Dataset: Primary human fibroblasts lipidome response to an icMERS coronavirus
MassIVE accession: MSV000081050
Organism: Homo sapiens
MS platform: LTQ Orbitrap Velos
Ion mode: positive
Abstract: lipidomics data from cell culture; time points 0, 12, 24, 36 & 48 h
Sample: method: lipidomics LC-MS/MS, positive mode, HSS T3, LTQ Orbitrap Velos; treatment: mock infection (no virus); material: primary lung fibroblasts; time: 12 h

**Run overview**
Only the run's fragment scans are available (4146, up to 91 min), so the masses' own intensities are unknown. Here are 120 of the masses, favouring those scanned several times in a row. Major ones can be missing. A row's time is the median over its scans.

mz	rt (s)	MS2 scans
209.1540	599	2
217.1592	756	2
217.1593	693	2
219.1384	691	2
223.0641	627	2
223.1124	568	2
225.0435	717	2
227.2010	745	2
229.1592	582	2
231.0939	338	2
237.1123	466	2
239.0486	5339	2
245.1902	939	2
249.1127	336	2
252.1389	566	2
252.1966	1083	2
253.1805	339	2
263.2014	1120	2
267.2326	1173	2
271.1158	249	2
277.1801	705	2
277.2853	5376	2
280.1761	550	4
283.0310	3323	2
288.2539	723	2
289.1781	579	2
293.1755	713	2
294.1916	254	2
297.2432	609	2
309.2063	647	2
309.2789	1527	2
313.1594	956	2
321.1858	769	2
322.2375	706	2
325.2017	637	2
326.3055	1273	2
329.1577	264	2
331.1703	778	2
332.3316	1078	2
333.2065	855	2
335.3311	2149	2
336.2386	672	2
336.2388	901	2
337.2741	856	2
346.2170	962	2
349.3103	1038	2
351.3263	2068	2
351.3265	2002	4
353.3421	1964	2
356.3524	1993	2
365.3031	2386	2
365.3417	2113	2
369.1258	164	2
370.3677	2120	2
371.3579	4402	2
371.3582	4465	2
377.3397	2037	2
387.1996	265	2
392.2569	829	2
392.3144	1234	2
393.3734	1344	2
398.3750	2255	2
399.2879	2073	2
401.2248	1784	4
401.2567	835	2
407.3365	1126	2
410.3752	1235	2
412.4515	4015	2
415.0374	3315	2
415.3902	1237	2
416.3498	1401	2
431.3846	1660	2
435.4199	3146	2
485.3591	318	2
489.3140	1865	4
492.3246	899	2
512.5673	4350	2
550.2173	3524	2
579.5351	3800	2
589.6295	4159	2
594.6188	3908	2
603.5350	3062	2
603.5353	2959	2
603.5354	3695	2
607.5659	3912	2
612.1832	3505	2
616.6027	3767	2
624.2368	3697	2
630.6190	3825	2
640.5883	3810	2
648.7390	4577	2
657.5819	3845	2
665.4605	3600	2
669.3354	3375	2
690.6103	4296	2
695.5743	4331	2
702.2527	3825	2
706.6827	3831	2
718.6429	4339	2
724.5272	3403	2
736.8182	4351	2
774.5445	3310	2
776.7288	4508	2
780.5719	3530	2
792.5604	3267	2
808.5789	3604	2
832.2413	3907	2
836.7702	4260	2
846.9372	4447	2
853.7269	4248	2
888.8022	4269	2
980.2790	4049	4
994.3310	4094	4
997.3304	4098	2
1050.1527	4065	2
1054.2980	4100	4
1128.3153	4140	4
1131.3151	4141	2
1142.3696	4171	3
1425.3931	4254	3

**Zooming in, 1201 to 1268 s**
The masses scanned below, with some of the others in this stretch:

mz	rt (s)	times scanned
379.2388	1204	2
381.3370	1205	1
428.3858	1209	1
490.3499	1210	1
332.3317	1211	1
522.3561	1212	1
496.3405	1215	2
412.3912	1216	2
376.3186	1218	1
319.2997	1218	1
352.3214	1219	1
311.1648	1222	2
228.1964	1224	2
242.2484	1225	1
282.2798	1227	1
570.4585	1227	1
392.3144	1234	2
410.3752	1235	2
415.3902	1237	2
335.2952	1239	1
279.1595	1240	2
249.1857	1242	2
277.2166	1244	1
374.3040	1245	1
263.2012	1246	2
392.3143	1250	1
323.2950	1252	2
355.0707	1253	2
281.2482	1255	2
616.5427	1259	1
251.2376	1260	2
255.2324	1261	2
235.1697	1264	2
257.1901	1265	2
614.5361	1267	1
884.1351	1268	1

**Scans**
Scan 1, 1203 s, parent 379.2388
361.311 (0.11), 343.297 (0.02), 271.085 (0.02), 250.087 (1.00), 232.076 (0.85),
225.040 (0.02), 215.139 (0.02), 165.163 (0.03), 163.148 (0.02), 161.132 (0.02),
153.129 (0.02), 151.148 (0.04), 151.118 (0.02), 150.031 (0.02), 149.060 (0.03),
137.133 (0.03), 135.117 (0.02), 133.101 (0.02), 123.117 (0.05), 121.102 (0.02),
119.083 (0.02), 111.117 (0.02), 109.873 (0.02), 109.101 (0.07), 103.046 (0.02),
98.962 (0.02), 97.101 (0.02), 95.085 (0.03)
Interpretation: Likely Octocrylene, CCCCC(CC)COC(=O)C(C#N)=C(c1ccccc1)c1ccccc1 (C24H27NO2, [M+NH4]+). Confidence 0.71.
Candidates for C24H27NO2 [M+NH4]+, with the chance of each: Octocrylene, CCCCC(CC)COC(=O)C(C#N)=C(c1ccccc1)c1ccccc1, p=71%; octan-2-yl 2-cyano-3,3-diphenylprop-2-enoate, CCCCCCC(C)OC(=O)C(C#N)=C(c1ccccc1)c1ccccc1, p=14%; octyl 2-cyano-3,3-diphenylprop-2-enoate, CCCCCCCCOC(=O)C(C#N)=C(c1ccccc1)c1ccccc1, p=3%; not listed, p=12%
Assigned peaks: 250.087 C16H12NO2+ (*OC(=O)C(C#N)=C(c1ccccc1)c1ccccc1); 151.148 C11H19+; 123.117 C9H15+; 109.101 C8H13+

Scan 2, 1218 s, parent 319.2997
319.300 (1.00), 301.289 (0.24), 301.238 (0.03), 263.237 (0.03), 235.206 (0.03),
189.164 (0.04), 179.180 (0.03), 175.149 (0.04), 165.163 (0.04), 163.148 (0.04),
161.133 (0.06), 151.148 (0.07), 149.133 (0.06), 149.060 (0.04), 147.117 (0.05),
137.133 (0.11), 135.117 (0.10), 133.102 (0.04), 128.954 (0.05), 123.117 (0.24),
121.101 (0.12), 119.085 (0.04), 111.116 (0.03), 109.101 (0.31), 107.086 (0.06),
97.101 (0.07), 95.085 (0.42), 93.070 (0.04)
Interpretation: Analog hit: FA 18:2 | [M+H-H2O]+ | delta +56.0626 | +C4H8. Ion formula C22H39O+. Probably C4H8 more (longer chain); the site is not known. The link is tentative.
Assigned peaks: 319.300 precursor; 301.289 C22H37+ (H2O lost); 263.237 C18H31O+ (C4H8 lost); 189.164 C14H21+; 179.180 C13H23+; 175.149 C13H19+; 165.163 C12H21+; 163.148 C12H19+; 161.133 C12H17+; 151.148 C11H19+; 149.133 C11H17+; 147.117 C11H15+; 137.133 C10H17+; 135.117 C10H15+; 133.102 C10H13+; 123.117 C9H15+; 121.101 C9H13+; 119.085 C9H11+; 111.116 C8H15+; 109.101 C8H13+; 107.086 C8H11+; 97.101 C7H13+; 95.085 C7H11+; 93.070 C7H9+

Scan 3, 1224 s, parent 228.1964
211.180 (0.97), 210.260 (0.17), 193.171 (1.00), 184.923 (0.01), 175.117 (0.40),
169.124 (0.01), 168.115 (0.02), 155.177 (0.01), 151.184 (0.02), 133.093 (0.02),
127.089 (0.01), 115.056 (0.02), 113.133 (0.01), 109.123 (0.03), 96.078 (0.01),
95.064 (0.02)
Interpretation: The ion is C13H26NO2+. This scan alone may not settle the call. Much of the strong signal is not assigned to this ion.

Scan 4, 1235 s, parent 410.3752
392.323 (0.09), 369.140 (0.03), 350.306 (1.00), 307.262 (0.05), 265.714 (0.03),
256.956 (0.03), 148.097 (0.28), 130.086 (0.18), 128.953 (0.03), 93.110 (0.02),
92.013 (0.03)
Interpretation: Small ions: 148.097 C6H14NO3+. Tentative formulas, best first: C24H48N3O2+, score 0.17. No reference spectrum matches.

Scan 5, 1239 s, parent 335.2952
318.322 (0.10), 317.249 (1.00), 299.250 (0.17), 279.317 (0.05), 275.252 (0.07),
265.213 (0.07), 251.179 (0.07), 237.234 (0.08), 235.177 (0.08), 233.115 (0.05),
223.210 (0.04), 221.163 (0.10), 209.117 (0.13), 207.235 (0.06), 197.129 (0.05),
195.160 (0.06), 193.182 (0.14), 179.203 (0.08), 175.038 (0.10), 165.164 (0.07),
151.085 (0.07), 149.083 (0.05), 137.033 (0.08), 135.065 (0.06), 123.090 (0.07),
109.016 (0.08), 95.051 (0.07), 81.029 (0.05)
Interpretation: The ion is C22H39O2+. This scan alone may not settle the call. Much of the strong signal is not assigned to this ion.

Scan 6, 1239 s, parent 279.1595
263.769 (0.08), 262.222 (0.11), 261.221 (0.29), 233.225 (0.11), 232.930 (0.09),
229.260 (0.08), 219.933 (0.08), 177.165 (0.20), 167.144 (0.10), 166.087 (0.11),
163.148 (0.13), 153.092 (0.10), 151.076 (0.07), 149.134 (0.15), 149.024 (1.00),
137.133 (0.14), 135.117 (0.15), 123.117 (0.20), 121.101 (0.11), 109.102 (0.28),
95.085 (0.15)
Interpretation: Ion C16H23O4+, likely [M+H]+ of C16H22O4; structure open. Confidence 0.86. Likely class: Benzene and substituted derivatives.
Candidates for C16H22O4 [M+H]+, with the chance of each: Dibutyl phthalate, CCCCOC(=O)c1ccccc1C(=O)OCCCC, p=13%; Diisobutyl phthalate, CC(C)COC(=O)c1ccccc1C(=O)OCC(C)C, p=3%; not listed, p=84%
Assigned peaks: 163.148 C12H19+; 153.092 C9H13O2+; 151.076 C9H11O2+; 149.024 C8H5O3+; 137.133 C10H17+; 135.117 C10H15+; 123.117 C9H15+; 121.101 C9H13+; 109.102 C8H13+; 95.085 C7H11+

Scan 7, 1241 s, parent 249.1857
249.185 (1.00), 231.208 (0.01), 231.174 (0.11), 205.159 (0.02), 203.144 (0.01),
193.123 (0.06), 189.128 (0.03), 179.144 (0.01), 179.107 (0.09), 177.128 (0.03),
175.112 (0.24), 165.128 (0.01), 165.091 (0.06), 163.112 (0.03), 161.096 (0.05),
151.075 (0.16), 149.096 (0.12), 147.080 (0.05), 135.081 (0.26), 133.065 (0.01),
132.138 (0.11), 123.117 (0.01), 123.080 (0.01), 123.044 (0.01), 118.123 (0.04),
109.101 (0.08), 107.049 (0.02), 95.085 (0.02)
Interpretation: Ion C16H25O2+, likely [M+H]+ of C16H24O2; structure open. Confidence 0.95.
Assigned peaks: 249.185 precursor; 231.174 C16H23O+ (H2O lost); 205.159 C14H21O+ (C2H4O lost); 203.144 C14H19O+ (C2H6O lost); 193.123 C12H17O2+ (C4H8 lost); 189.128 C13H17O+ (C3H8O lost); 179.144 C12H19O+ (C4H6O lost); 179.107 C11H15O2+ (C5H10 lost); 177.128 C12H17O+ (C4H8O lost); 175.112 C12H15O+ (C4H10O lost); 165.128 C11H17O+ (C5H8O lost); 165.091 C10H13O2+ (C6H12 lost); 163.112 C11H15O+ (C5H10O lost); 161.096 C11H13O+ (C5H12O lost); 151.075 C9H11O2+ (C7H14 lost); 149.096 C10H13O+; 147.080 C10H11O+; 135.081 C9H11O+; 133.065 C9H9O+; 123.117 C9H15+; 123.080 C8H11O+; 123.044 C7H7O2+; 109.101 C8H13+; 107.049 C7H7O+; 95.085 C7H11+

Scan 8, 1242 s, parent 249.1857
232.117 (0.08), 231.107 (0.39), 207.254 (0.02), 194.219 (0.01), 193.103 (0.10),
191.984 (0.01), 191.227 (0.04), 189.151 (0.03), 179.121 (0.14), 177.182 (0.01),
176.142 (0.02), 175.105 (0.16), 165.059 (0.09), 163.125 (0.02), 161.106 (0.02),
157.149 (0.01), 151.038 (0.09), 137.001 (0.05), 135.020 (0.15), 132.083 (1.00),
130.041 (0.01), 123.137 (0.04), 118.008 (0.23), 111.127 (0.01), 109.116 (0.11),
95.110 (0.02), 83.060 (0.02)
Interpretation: The ion is C16H25O2+. This scan alone may not settle the call. Much of the strong signal is not assigned to this ion.

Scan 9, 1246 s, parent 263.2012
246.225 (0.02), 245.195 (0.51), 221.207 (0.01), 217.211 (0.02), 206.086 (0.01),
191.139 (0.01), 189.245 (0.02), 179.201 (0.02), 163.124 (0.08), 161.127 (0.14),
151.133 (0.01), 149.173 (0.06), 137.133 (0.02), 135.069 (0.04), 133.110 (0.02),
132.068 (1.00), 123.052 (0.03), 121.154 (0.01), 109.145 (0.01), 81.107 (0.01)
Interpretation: The ion is C17H27O2+. This scan alone may not settle the call. Much of the strong signal is not assigned to this ion.

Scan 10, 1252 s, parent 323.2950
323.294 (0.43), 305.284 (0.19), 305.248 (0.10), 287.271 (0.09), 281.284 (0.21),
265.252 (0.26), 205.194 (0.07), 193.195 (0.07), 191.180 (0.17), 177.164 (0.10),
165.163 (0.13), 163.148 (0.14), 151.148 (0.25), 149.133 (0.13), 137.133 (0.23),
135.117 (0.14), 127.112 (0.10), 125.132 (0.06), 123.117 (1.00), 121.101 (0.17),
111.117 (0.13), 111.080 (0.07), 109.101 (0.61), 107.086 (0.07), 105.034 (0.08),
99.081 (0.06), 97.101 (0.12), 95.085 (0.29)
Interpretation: The ion is C21H39O2+. Confidence 1.00.
Assigned peaks: 323.294 precursor; 305.284 C21H37O+ (H2O lost); 281.284 C19H37O+ (C2H2O lost); 265.252 C18H33O+ (C3H6O lost); 193.195 C14H25+; 191.180 C14H23+; 177.164 C13H21+; 165.163 C12H21+; 163.148 C12H19+; 151.148 C11H19+; 149.133 C11H17+; 137.133 C10H17+; 135.117 C10H15+; 127.112 C8H15O+; 125.132 C9H17+; 123.117 C9H15+; 121.101 C9H13+; 111.117 C8H15+; 111.080 C7H11O+; 109.101 C8H13+; 107.086 C8H11+; 99.081 C6H11O+; 97.101 C7H13+; 95.085 C7H11+

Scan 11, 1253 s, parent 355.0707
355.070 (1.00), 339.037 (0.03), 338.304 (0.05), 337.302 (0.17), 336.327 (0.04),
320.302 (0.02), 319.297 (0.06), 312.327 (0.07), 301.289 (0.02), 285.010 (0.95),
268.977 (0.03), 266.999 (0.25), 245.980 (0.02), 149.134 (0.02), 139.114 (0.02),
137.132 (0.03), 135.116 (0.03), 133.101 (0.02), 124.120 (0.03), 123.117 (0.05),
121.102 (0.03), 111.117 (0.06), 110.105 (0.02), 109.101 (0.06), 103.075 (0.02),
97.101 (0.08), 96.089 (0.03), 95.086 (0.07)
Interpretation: Likely siloxane background ion. This scan alone may not settle the call. Confidence 0.93.

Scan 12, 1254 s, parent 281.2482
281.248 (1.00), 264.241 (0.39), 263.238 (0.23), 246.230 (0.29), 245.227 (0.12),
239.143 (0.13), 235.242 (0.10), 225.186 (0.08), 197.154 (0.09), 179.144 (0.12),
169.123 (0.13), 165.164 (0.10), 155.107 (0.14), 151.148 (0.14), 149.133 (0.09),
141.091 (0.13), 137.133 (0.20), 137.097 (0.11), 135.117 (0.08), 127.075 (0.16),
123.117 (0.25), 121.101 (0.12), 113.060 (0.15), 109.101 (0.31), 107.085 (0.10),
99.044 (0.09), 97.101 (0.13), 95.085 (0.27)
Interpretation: The ion is C18H33O2+. Confidence 0.99.
Assigned peaks: 281.248 precursor; 263.238 C18H31O+ (H2O lost); 245.227 C18H29+ (2 H2O lost); 235.242 C17H31+ (CH2O2 lost); 225.186 C14H25O2+ (C4H8 lost); 197.154 C12H21O2+ (C6H12 lost); 179.144 C12H19O+; 169.123 C10H17O2+; 165.164 C12H21+; 155.107 C9H15O2+; 151.148 C11H19+; 149.133 C11H17+; 141.091 C8H13O2+; 137.133 C10H17+; 137.097 C9H13O+; 135.117 C10H15+; 127.075 C7H11O2+; 123.117 C9H15+; 121.101 C9H13+; 113.060 C6H9O2+; 109.101 C8H13+; 107.085 C8H11+; 99.044 C5H7O2+; 97.101 C7H13+; 95.085 C7H11+

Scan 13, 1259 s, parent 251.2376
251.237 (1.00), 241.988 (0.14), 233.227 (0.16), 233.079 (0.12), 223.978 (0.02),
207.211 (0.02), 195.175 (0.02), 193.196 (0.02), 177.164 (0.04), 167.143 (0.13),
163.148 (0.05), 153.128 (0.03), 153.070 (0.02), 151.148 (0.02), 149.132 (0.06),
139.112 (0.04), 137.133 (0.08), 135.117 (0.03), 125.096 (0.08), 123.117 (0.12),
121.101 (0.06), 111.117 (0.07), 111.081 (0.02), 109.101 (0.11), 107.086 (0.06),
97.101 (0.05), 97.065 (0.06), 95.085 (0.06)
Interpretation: The ion is C17H31O+. Confidence 0.99.
Assigned peaks: 251.237 precursor; 233.227 C17H29+ (H2O lost); 207.211 C15H27+ (C2H4O lost); 195.175 C13H23O+ (C4H8 lost); 193.196 C14H25+ (C3H6O lost); 177.164 C13H21+ (C4H10O lost); 167.143 C11H19O+ (C6H12 lost); 163.148 C12H19+ (C5H12O lost); 153.128 C10H17O+ (C7H14 lost); 151.148 C11H19+; 149.132 C11H17+; 139.112 C9H15O+; 137.133 C10H17+; 135.117 C10H15+; 125.096 C8H13O+; 123.117 C9H15+; 121.101 C9H13+; 111.117 C8H15+; 111.081 C7H11O+; 109.101 C8H13+; 107.086 C8H11+; 97.101 C7H13+; 97.065 C6H9O+; 95.085 C7H11+

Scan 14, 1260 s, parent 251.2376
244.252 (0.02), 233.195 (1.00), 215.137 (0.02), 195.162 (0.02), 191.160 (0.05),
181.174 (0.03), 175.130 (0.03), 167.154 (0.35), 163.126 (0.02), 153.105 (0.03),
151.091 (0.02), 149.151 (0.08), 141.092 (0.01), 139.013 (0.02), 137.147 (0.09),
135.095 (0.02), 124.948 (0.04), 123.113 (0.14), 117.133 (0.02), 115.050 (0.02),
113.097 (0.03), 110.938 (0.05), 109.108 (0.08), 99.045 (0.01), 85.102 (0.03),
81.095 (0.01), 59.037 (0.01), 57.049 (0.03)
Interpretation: The ion is C17H31O+. This scan alone may not settle the call. Much of the strong signal is not assigned to this ion.

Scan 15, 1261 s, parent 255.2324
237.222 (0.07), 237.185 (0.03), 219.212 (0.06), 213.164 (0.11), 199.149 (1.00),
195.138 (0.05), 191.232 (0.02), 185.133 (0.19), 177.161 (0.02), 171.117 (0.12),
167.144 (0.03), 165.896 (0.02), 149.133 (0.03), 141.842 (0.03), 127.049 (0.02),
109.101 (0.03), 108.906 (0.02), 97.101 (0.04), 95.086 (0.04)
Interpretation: Tentative composition C16H31O2+.

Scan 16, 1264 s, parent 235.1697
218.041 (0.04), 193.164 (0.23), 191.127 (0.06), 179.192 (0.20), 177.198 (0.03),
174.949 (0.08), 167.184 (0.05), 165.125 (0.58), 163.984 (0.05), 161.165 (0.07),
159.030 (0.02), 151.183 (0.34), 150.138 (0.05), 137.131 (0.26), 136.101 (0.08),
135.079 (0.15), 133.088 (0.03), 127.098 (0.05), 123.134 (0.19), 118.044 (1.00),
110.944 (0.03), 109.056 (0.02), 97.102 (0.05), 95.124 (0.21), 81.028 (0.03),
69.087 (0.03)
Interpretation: Tentative composition C15H23O2+. This scan alone may not settle the call. Much of the strong signal is not assigned to this ion.

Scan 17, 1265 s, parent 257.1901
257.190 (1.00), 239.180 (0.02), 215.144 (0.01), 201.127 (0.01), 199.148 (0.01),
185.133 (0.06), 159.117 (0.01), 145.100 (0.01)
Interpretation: The ion is C18H25O+. Confidence 0.99.
Assigned peaks: 257.190 precursor; 239.180 C18H23+ (H2O lost); 215.144 C15H19O+ (C3H6 lost); 201.127 C14H17O+ (C4H8 lost); 199.148 C15H19+ (C3H6O lost); 185.133 C14H17+ (C4H8O lost); 159.117 C12H15+ (C6H10O lost)

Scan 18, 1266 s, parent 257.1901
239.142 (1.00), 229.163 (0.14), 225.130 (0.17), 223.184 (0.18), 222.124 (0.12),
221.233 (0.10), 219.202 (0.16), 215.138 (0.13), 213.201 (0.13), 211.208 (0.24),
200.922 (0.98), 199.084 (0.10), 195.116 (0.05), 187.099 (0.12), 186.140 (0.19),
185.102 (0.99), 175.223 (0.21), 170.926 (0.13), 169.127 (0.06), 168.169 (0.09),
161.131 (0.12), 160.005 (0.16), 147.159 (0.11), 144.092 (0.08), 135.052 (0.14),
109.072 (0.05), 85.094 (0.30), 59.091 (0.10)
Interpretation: The ion is C18H25O+. This scan alone may not settle the call. Much of the strong signal is not assigned to this ion.

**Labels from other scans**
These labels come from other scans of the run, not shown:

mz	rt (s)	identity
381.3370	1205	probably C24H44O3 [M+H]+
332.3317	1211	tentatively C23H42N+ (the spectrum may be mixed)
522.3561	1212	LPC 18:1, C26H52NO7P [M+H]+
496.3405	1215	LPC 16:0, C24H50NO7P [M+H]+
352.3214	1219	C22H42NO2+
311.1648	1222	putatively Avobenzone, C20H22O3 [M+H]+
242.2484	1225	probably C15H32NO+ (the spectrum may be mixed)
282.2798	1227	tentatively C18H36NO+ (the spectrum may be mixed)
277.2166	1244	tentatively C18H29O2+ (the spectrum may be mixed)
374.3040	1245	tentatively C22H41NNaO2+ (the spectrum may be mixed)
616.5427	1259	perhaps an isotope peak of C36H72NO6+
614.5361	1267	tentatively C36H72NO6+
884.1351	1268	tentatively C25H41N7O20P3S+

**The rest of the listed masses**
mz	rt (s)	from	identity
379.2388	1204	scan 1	likely Octocrylene, C24H27NO2 [M+NH4]+, usually a lab contaminant
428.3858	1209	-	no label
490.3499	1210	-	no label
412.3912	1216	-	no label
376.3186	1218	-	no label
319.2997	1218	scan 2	C22H39O+
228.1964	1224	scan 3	probably C13H26NO2+ (the spectrum may be mixed)
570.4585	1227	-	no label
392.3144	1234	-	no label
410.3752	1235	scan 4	no label
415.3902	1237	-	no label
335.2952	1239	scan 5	probably C22H39O2+ (the spectrum may be mixed)
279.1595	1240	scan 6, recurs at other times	probably C16H22O4 [M+H]+ (perhaps background, or a peak's tail)
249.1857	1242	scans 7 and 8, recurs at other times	probably C16H24O2 [M+H]+ (perhaps background, or a peak's tail)
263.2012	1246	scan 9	probably C17H27O2+ (the spectrum may be mixed)
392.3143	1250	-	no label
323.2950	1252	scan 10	C21H39O2+
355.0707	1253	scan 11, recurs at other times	probably a siloxane background ion (perhaps background, or a peak's tail)
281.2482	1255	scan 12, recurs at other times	C18H33O2+ (perhaps background, or a peak's tail)
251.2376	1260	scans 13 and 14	C17H31O+
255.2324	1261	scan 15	tentatively C16H31O2+
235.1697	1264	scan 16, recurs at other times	tentatively C15H23O2+ (the spectrum may be mixed) (perhaps background, or a peak's tail)
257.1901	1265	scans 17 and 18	C18H25O+